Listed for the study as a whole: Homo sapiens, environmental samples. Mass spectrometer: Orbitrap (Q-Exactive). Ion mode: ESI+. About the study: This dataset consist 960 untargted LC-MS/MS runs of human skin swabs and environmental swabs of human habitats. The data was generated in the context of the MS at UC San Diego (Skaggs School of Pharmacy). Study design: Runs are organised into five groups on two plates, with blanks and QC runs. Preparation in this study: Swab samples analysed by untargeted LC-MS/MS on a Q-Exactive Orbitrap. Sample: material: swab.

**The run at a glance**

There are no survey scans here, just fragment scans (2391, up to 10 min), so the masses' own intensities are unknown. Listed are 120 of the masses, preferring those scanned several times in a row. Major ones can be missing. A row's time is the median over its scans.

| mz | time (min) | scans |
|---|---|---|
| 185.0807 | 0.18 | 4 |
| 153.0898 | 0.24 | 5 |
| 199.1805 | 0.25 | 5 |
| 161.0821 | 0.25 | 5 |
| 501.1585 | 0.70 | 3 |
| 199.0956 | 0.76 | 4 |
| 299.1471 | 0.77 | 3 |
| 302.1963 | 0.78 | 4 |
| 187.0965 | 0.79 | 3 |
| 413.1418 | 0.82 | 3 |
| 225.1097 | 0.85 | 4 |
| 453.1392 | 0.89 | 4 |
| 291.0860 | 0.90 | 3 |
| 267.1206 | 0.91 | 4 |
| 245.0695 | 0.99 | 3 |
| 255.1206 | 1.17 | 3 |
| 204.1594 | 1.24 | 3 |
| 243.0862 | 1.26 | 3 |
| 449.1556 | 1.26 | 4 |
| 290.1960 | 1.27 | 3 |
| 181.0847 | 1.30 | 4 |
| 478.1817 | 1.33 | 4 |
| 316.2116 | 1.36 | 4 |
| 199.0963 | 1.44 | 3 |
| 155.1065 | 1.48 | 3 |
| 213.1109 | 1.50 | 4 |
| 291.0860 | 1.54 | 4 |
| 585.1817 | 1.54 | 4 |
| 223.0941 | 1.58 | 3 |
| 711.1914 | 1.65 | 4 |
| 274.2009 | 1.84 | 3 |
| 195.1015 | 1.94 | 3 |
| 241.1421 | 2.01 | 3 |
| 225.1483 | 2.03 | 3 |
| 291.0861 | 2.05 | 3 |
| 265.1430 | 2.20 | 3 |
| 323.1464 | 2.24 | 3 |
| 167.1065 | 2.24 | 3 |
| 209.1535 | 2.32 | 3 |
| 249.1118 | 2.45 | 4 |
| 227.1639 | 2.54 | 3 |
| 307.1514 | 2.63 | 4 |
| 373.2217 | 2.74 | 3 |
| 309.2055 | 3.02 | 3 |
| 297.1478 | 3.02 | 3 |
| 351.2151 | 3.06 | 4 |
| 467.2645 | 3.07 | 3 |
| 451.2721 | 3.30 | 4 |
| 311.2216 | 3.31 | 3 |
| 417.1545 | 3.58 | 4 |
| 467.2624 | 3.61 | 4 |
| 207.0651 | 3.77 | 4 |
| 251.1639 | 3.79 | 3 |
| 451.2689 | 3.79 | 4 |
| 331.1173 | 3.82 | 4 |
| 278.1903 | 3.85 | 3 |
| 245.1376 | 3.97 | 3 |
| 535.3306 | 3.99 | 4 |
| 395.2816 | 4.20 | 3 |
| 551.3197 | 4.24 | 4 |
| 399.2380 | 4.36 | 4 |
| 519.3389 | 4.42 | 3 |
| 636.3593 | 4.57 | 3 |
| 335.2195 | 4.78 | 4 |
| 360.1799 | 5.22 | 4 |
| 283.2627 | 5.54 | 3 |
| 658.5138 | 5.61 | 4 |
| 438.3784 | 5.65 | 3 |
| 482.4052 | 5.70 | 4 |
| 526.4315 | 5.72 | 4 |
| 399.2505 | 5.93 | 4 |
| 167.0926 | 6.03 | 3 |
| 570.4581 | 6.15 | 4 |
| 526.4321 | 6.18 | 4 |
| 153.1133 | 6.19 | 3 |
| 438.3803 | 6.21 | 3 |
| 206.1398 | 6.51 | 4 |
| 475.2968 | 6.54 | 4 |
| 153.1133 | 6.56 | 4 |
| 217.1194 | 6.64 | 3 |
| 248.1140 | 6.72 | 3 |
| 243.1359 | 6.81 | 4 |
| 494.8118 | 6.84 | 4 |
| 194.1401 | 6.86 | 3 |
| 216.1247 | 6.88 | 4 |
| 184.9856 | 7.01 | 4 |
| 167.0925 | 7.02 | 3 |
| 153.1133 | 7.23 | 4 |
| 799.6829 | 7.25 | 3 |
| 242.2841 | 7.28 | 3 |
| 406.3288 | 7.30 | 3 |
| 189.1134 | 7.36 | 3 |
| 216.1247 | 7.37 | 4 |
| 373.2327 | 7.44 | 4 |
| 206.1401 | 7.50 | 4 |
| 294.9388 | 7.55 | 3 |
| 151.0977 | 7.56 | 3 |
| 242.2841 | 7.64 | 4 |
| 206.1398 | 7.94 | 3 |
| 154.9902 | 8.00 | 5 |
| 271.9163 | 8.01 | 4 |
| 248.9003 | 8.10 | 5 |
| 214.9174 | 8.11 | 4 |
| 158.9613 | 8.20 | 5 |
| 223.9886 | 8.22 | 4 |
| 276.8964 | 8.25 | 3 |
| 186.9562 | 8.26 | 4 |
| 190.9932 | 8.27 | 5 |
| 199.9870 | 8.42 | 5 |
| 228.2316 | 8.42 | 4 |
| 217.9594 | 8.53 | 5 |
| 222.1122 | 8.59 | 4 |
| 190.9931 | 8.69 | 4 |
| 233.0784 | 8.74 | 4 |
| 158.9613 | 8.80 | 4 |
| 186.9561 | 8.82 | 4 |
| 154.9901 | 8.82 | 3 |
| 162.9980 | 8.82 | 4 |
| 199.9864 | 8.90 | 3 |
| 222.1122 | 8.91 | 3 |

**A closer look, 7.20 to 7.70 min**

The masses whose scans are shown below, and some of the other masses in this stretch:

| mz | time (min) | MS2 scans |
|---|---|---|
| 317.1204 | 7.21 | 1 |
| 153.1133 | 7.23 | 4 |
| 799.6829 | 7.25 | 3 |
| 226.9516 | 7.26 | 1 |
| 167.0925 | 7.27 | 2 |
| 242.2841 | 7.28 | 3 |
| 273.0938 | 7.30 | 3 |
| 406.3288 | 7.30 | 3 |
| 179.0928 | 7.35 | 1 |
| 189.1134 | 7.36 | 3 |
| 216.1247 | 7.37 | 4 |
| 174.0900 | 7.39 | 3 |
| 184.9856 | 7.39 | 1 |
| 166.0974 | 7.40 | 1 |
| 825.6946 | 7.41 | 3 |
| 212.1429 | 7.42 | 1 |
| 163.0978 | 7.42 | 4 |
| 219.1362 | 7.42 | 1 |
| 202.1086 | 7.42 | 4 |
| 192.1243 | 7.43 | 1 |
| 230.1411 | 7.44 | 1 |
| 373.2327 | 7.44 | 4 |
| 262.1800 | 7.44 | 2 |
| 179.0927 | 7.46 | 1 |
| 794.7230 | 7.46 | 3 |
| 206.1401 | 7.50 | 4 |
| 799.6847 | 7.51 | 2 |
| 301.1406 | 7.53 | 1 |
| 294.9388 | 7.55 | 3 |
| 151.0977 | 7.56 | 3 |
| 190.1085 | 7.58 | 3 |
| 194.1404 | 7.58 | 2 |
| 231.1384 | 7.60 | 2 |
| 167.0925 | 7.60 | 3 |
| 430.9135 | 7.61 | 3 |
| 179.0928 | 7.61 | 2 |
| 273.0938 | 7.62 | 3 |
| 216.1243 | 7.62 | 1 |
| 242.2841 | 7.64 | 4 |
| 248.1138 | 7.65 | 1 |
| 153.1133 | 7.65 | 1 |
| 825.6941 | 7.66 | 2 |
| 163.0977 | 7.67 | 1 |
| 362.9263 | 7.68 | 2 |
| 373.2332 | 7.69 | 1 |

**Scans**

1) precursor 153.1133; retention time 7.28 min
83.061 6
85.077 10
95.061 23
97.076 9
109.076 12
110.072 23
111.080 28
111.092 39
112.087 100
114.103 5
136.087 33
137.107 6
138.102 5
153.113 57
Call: The ion is C7H13N4+. (p = 1.00).
Fragment ions:
  83.061 = C4H7N2+ loss of C3H6N2
  85.077 = C4H9N2+ loss of C3H4N2
  95.061 = C5H7N2+ loss of C2H6N2
  97.076 = C5H9N2+ loss of C2H4N2
  109.076 = C6H9N2+ loss of CH4N2
  110.072 = C5H8N3+ loss of C2H5N
  111.092 = C6H11N2+ loss of CH2N2
  112.087 = C5H10N3+ loss of C2H3N
  114.103 = C5H12N3+ loss of C2HN
  136.087 = C7H10N3+ loss of NH3
  153.113 = C7H13N4+ precursor

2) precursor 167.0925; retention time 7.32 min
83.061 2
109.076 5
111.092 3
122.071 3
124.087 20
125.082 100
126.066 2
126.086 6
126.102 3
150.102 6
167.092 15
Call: The ion is C7H11N4O+. (p = 0.98). Class: Organonitrogen compounds.
Fragment ions:
  109.076 = C6H9N2+ loss of CH2N2O
  124.087 = C6H10N3+ loss of HNCO
  125.082 = C5H9N4+ loss of C2H2O
  167.092 = C7H11N4O+ precursor

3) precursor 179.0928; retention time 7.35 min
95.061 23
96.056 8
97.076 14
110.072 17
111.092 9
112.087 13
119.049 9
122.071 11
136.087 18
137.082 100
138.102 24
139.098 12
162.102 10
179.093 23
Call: The ion is C8H11N4O+. (p = 0.96).
Fragment ions:
  95.061 = C5H7N2+ loss of C3H4N2O
  96.056 = C4H6N3+ loss of C4H5NO
  97.076 = C5H9N2+ loss of C3H2N2O
  110.072 = C5H8N3+ loss of C3H3NO
  111.092 = C6H11N2+ loss of C2N2O
  112.087 = C5H10N3+ loss of C3HNO
  122.071 = C6H8N3+ loss of C2H3NO
  136.087 = C7H10N3+ loss of HNCO
  137.082 = C6H9N4+ loss of C2H2O
  179.093 = C8H11N4O+ precursor

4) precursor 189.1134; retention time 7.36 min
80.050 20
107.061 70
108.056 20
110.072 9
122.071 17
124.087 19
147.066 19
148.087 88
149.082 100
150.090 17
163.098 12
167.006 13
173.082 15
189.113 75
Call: Ion formula probably C10H13N4+. (p = 0.88).
Fragment ions:
  80.050 = C5H6N+
  107.061 = C6H7N2+ loss of C4H6N2
  108.056 = C5H6N3+ loss of C5H7N
  110.072 = C5H8N3+ loss of C5H5N
  122.071 = C6H8N3+ loss of C4H5N
  124.087 = C6H10N3+ loss of C4H3N
  147.066 = C7H7N4+ loss of C3H6
  148.087 = C8H10N3+ loss of C2H3N
  149.082 = C7H9N4+ loss of C3H4
  150.090 = C7H10N4+•
  163.098 = C8H11N4+ loss of C2H2
  173.082 = C9H9N4+ loss of CH4
  189.113 = C10H13N4+ precursor

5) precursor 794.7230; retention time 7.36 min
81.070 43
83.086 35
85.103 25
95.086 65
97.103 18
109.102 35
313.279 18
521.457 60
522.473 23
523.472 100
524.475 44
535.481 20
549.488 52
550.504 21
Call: Lipid: TG 46:1 (C49H92O6, [M+NH4]+).
Fragment ions:
  81.070 = C6H9+
  83.086 = C6H11+
  95.086 = C7H11+
  109.102 = C8H13+
  521.457 = C33H61O4+
  523.472 = C33H63O4+
  549.488 = C35H65O4+

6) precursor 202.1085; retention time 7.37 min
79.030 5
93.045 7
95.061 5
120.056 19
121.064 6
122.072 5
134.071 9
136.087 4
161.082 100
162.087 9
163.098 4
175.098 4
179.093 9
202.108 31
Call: The ion is C10H12N5+. (p = 0.99).
Fragment ions:
  79.030 = C4H3N2+
  93.045 = C5H5N2+
  95.061 = C5H7N2+
  120.056 = C6H6N3+ loss of C4H6N2
  122.072 = C6H8N3+ loss of C4H4N2
  134.071 = C7H8N3+ loss of C3H4N2
  136.087 = C7H10N3+ loss of C3H2N2
  161.082 = C8H9N4+ loss of C2H3N
  163.098 = C8H11N4+ loss of C2HN
  175.098 = C9H11N4+ loss of HCN
  202.108 = C10H12N5+ precursor

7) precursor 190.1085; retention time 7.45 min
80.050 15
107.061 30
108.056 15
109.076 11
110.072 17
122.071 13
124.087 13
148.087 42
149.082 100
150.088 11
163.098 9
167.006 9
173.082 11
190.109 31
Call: The ion is C9H12N5+. (p = 0.97).
Fragment ions:
  80.050 = C5H6N+
  107.061 = C6H7N2+ loss of C3H5N3
  108.056 = C5H6N3+ loss of C4H6N2
  109.076 = C6H9N2+ loss of C3H3N3
  110.072 = C5H8N3+ loss of C4H4N2
  122.071 = C6H8N3+ loss of C3H4N2
  124.087 = C6H10N3+ loss of C3H2N2
  148.087 = C8H10N3+ loss of CH2N2
  149.082 = C7H9N4+ loss of C2H3N
  163.098 = C8H11N4+ loss of HCN
  173.082 = C9H9N4+ loss of NH3
  190.109 = C9H12N5+ precursor

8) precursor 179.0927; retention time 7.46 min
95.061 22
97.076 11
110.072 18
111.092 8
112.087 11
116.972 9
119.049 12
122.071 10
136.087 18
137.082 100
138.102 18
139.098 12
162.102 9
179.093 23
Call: The ion is C8H11N4O+. (p = 0.96).
Fragment ions:
  95.061 = C5H7N2+ loss of C3H4N2O
  97.076 = C5H9N2+ loss of C3H2N2O
  110.072 = C5H8N3+ loss of C3H3NO
  111.092 = C6H11N2+ loss of C2N2O
  112.087 = C5H10N3+ loss of C3HNO
  122.071 = C6H8N3+ loss of C2H3NO
  136.087 = C7H10N3+ loss of HNCO
  137.082 = C6H9N4+ loss of C2H2O
  179.093 = C8H11N4O+ precursor

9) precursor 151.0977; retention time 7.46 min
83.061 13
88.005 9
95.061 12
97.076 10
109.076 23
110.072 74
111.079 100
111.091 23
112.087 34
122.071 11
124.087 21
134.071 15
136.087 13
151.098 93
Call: The ion is C7H11N4+. (p = 0.99).
Fragment ions:
  83.061 = C4H7N2+ loss of C3H4N2
  95.061 = C5H7N2+ loss of C2H4N2
  97.076 = C5H9N2+ loss of C2H2N2
  109.076 = C6H9N2+ loss of CH2N2
  110.072 = C5H8N3+ loss of C2H3N
  111.091 = C6H11N2+ loss of CN2
  112.087 = C5H10N3+ loss of C2HN
  122.071 = C6H8N3+ loss of CH3N
  124.087 = C6H10N3+ loss of HCN
  134.071 = C7H8N3+ loss of NH3
  151.098 = C7H11N4+ precursor

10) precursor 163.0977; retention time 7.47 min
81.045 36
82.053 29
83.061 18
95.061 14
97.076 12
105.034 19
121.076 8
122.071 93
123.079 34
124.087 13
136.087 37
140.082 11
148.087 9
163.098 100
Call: The ion is C8H11N4+. (p = 1.00).
Fragment ions:
  81.045 = C4H5N2+ loss of C4H6N2
  83.061 = C4H7N2+ loss of C4H4N2
  95.061 = C5H7N2+ loss of C3H4N2
  97.076 = C5H9N2+ loss of C3H2N2
  121.076 = C7H9N2+ loss of CH2N2
  122.071 = C6H8N3+ loss of C2H3N
  124.087 = C6H10N3+ loss of C2HN
  136.087 = C7H10N3+ loss of HCN
  163.098 = C8H11N4+ precursor

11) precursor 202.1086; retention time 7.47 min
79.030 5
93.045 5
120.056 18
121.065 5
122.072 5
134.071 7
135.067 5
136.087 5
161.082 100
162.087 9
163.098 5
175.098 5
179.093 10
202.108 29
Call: The ion is C10H12N5+. (p = 0.99).
Fragment ions:
  79.030 = C4H3N2+
  93.045 = C5H5N2+
  120.056 = C6H6N3+ loss of C4H6N2
  122.072 = C6H8N3+ loss of C4H4N2
  134.071 = C7H8N3+ loss of C3H4N2
  136.087 = C7H10N3+ loss of C3H2N2
  161.082 = C8H9N4+ loss of C2H3N
  163.098 = C8H11N4+ loss of C2HN
  175.098 = C9H11N4+ loss of HCN
  202.108 = C10H12N5+ precursor

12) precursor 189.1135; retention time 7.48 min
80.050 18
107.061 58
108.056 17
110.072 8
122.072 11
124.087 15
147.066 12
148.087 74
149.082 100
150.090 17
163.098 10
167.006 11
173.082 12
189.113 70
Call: Ion formula probably C10H13N4+. (p = 0.88).
Fragment ions:
  80.050 = C5H6N+
  107.061 = C6H7N2+ loss of C4H6N2
  108.056 = C5H6N3+ loss of C5H7N
  110.072 = C5H8N3+ loss of C5H5N
  122.072 = C6H8N3+ loss of C4H5N
  124.087 = C6H10N3+ loss of C4H3N
  147.066 = C7H7N4+ loss of C3H6
  148.087 = C8H10N3+ loss of C2H3N
  149.082 = C7H9N4+ loss of C3H4
  150.090 = C7H10N4+•
  163.098 = C8H11N4+ loss of C2H2
  173.082 = C9H9N4+ loss of CH4
  189.113 = C10H13N4+ precursor

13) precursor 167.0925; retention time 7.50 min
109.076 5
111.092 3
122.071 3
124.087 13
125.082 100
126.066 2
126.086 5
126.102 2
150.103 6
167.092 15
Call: The ion is C7H11N4O+. (p = 0.98). Class: Organonitrogen compounds.
Fragment ions:
  109.076 = C6H9N2+ loss of CH2N2O
  124.087 = C6H10N3+ loss of HNCO
  125.082 = C5H9N4+ loss of C2H2O
  167.092 = C7H11N4O+ precursor

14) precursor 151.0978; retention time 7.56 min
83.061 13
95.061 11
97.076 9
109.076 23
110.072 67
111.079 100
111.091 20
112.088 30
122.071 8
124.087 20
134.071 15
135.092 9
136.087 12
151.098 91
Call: The ion is C7H11N4+. (p = 0.99).
Fragment ions:
  83.061 = C4H7N2+ loss of C3H4N2
  95.061 = C5H7N2+ loss of C2H4N2
  97.076 = C5H9N2+ loss of C2H2N2
  109.076 = C6H9N2+ loss of CH2N2
  110.072 = C5H8N3+ loss of C2H3N
  111.091 = C6H11N2+ loss of CN2
  112.088 = C5H10N3+ loss of C2HN
  122.071 = C6H8N3+ loss of CH3N
  124.087 = C6H10N3+ loss of HCN
  134.071 = C7H8N3+ loss of NH3
  151.098 = C7H11N4+ precursor

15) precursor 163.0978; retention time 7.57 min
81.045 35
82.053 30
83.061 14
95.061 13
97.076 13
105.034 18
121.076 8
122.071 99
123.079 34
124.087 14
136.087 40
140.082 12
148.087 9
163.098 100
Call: The ion is C8H11N4+. (p = 1.00).
Fragment ions:
  81.045 = C4H5N2+ loss of C4H6N2
  83.061 = C4H7N2+ loss of C4H4N2
  95.061 = C5H7N2+ loss of C3H4N2
  97.076 = C5H9N2+ loss of C3H2N2
  121.076 = C7H9N2+ loss of CH2N2
  122.071 = C6H8N3+ loss of C2H3N
  124.087 = C6H10N3+ loss of C2HN
  136.087 = C7H10N3+ loss of HCN
  163.098 = C8H11N4+ precursor

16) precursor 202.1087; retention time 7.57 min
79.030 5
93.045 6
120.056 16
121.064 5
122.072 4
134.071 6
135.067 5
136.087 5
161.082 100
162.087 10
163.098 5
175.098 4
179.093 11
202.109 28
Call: The ion is C10H12N5+. (p = 0.99).
Fragment ions:
  79.030 = C4H3N2+
  93.045 = C5H5N2+
  120.056 = C6H6N3+ loss of C4H6N2
  122.072 = C6H8N3+ loss of C4H4N2
  134.071 = C7H8N3+ loss of C3H4N2
  136.087 = C7H10N3+ loss of C3H2N2
  161.082 = C8H9N4+ loss of C2H3N
  163.098 = C8H11N4+ loss of C2HN
  175.098 = C9H11N4+ loss of HCN
  202.109 = C10H12N5+ precursor

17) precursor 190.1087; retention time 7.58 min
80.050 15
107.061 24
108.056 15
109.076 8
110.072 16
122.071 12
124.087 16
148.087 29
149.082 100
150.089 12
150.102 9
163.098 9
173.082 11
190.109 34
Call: The ion is C9H12N5+. (p = 0.99).
Fragment ions:
  80.050 = C5H6N+
  107.061 = C6H7N2+ loss of C3H5N3
  108.056 = C5H6N3+ loss of C4H6N2
  109.076 = C6H9N2+ loss of C3H3N3
  110.072 = C5H8N3+ loss of C4H4N2
  122.071 = C6H8N3+ loss of C3H4N2
  124.087 = C6H10N3+ loss of C3H2N2
  148.087 = C8H10N3+ loss of CH2N2
  149.082 = C7H9N4+ loss of C2H3N
  150.102 = C8H12N3+ loss of CN2
  163.098 = C8H11N4+ loss of HCN
  173.082 = C9H9N4+ loss of NH3
  190.109 = C9H12N5+ precursor

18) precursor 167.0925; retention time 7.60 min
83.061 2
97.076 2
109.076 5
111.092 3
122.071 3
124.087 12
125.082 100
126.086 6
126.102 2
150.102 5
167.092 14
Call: The ion is C7H11N4O+. (p = 0.98). Class: Organonitrogen compounds.
Fragment ions:
  109.076 = C6H9N2+ loss of CH2N2O
  124.087 = C6H10N3+ loss of HNCO
  125.082 = C5H9N4+ loss of C2H2O
  167.092 = C7H11N4O+ precursor

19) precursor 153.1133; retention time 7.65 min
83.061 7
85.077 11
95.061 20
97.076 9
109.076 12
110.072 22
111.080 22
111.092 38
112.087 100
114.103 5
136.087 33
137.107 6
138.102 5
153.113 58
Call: The ion is C7H13N4+. (p = 1.00).
Fragment ions:
  83.061 = C4H7N2+ loss of C3H6N2
  85.077 = C4H9N2+ loss of C3H4N2
  95.061 = C5H7N2+ loss of C2H6N2
  97.076 = C5H9N2+ loss of C2H4N2
  109.076 = C6H9N2+ loss of CH4N2
  110.072 = C5H8N3+ loss of C2H5N
  111.092 = C6H11N2+ loss of CH2N2
  112.087 = C5H10N3+ loss of C2H3N
  114.103 = C5H12N3+ loss of C2HN
  136.087 = C7H10N3+ loss of NH3
  153.113 = C7H13N4+ precursor

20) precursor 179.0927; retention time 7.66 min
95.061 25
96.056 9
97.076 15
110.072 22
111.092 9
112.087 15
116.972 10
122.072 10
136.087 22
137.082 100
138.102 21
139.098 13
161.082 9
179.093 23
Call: The ion is C8H11N4O+. (p = 0.96).
Fragment ions:
  95.061 = C5H7N2+ loss of C3H4N2O
  96.056 = C4H6N3+ loss of C4H5NO
  97.076 = C5H9N2+ loss of C3H2N2O
  110.072 = C5H8N3+ loss of C3H3NO
  111.092 = C6H11N2+ loss of C2N2O
  112.087 = C5H10N3+ loss of C3HNO
  122.072 = C6H8N3+ loss of C2H3NO
  136.087 = C7H10N3+ loss of HNCO
  137.082 = C6H9N4+ loss of C2H2O
  161.082 = C8H9N4+ loss of H2O
  179.093 = C8H11N4O+ precursor

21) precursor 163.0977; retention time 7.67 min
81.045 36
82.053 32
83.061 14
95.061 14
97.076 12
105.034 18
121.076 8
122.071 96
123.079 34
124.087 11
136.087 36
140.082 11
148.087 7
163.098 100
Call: The ion is C8H11N4+. (p = 1.00).
Fragment ions:
  81.045 = C4H5N2+ loss of C4H6N2
  83.061 = C4H7N2+ loss of C4H4N2
  95.061 = C5H7N2+ loss of C3H4N2
  97.076 = C5H9N2+ loss of C3H2N2
  121.076 = C7H9N2+ loss of CH2N2
  122.071 = C6H8N3+ loss of C2H3N
  124.087 = C6H10N3+ loss of C2HN
  136.087 = C7H10N3+ loss of HCN
  163.098 = C8H11N4+ precursor

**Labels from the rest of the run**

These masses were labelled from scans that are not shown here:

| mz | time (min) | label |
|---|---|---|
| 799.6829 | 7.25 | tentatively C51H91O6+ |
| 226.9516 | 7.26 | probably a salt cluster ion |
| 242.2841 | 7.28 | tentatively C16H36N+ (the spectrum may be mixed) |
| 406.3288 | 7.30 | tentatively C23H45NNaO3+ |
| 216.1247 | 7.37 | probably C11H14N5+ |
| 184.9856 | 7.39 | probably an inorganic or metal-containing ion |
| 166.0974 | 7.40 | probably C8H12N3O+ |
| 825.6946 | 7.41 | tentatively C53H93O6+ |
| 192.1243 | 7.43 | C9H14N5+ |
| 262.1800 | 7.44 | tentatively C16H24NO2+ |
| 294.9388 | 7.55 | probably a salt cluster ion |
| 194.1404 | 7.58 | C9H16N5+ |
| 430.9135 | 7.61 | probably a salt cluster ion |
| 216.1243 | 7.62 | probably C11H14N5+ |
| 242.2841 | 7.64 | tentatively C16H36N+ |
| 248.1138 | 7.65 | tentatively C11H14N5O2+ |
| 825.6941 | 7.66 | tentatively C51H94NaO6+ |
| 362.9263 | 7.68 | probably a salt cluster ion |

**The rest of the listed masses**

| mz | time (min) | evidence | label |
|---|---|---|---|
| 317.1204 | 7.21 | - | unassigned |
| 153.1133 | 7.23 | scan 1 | C7H13N4+ |
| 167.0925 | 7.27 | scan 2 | C7H11N4O+ |
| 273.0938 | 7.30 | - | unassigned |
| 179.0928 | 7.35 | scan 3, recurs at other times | C8H11N4O+ (perhaps background, or a peak's tail) |
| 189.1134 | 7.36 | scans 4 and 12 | tentatively C10H13N4+ |
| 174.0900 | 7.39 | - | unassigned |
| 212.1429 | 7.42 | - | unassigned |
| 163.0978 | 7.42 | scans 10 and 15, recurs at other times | C8H11N4+ (perhaps background, or a peak's tail) |
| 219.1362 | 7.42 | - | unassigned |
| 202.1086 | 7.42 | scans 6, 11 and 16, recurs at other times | C10H12N5+ (perhaps background, or a peak's tail) |
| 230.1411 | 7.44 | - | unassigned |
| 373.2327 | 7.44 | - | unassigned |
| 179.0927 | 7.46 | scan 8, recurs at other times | C8H11N4O+ (perhaps background, or a peak's tail) |
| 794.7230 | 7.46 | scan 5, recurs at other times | TG 46:1, C49H92O6 [M+NH4]+ (perhaps background, or a peak's tail) |
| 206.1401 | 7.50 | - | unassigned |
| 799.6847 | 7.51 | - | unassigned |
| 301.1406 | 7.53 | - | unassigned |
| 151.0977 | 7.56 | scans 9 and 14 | C7H11N4+ |
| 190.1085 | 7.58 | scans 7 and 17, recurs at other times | C9H12N5+ (perhaps background, or a peak's tail) |
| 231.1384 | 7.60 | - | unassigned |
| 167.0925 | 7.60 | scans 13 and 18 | C7H11N4O+ |
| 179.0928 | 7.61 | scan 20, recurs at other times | C8H11N4O+ (perhaps background, or a peak's tail) |
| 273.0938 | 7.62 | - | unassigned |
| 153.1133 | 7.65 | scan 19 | C7H13N4+ |
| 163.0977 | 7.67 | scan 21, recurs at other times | C8H11N4+ (perhaps background, or a peak's tail) |
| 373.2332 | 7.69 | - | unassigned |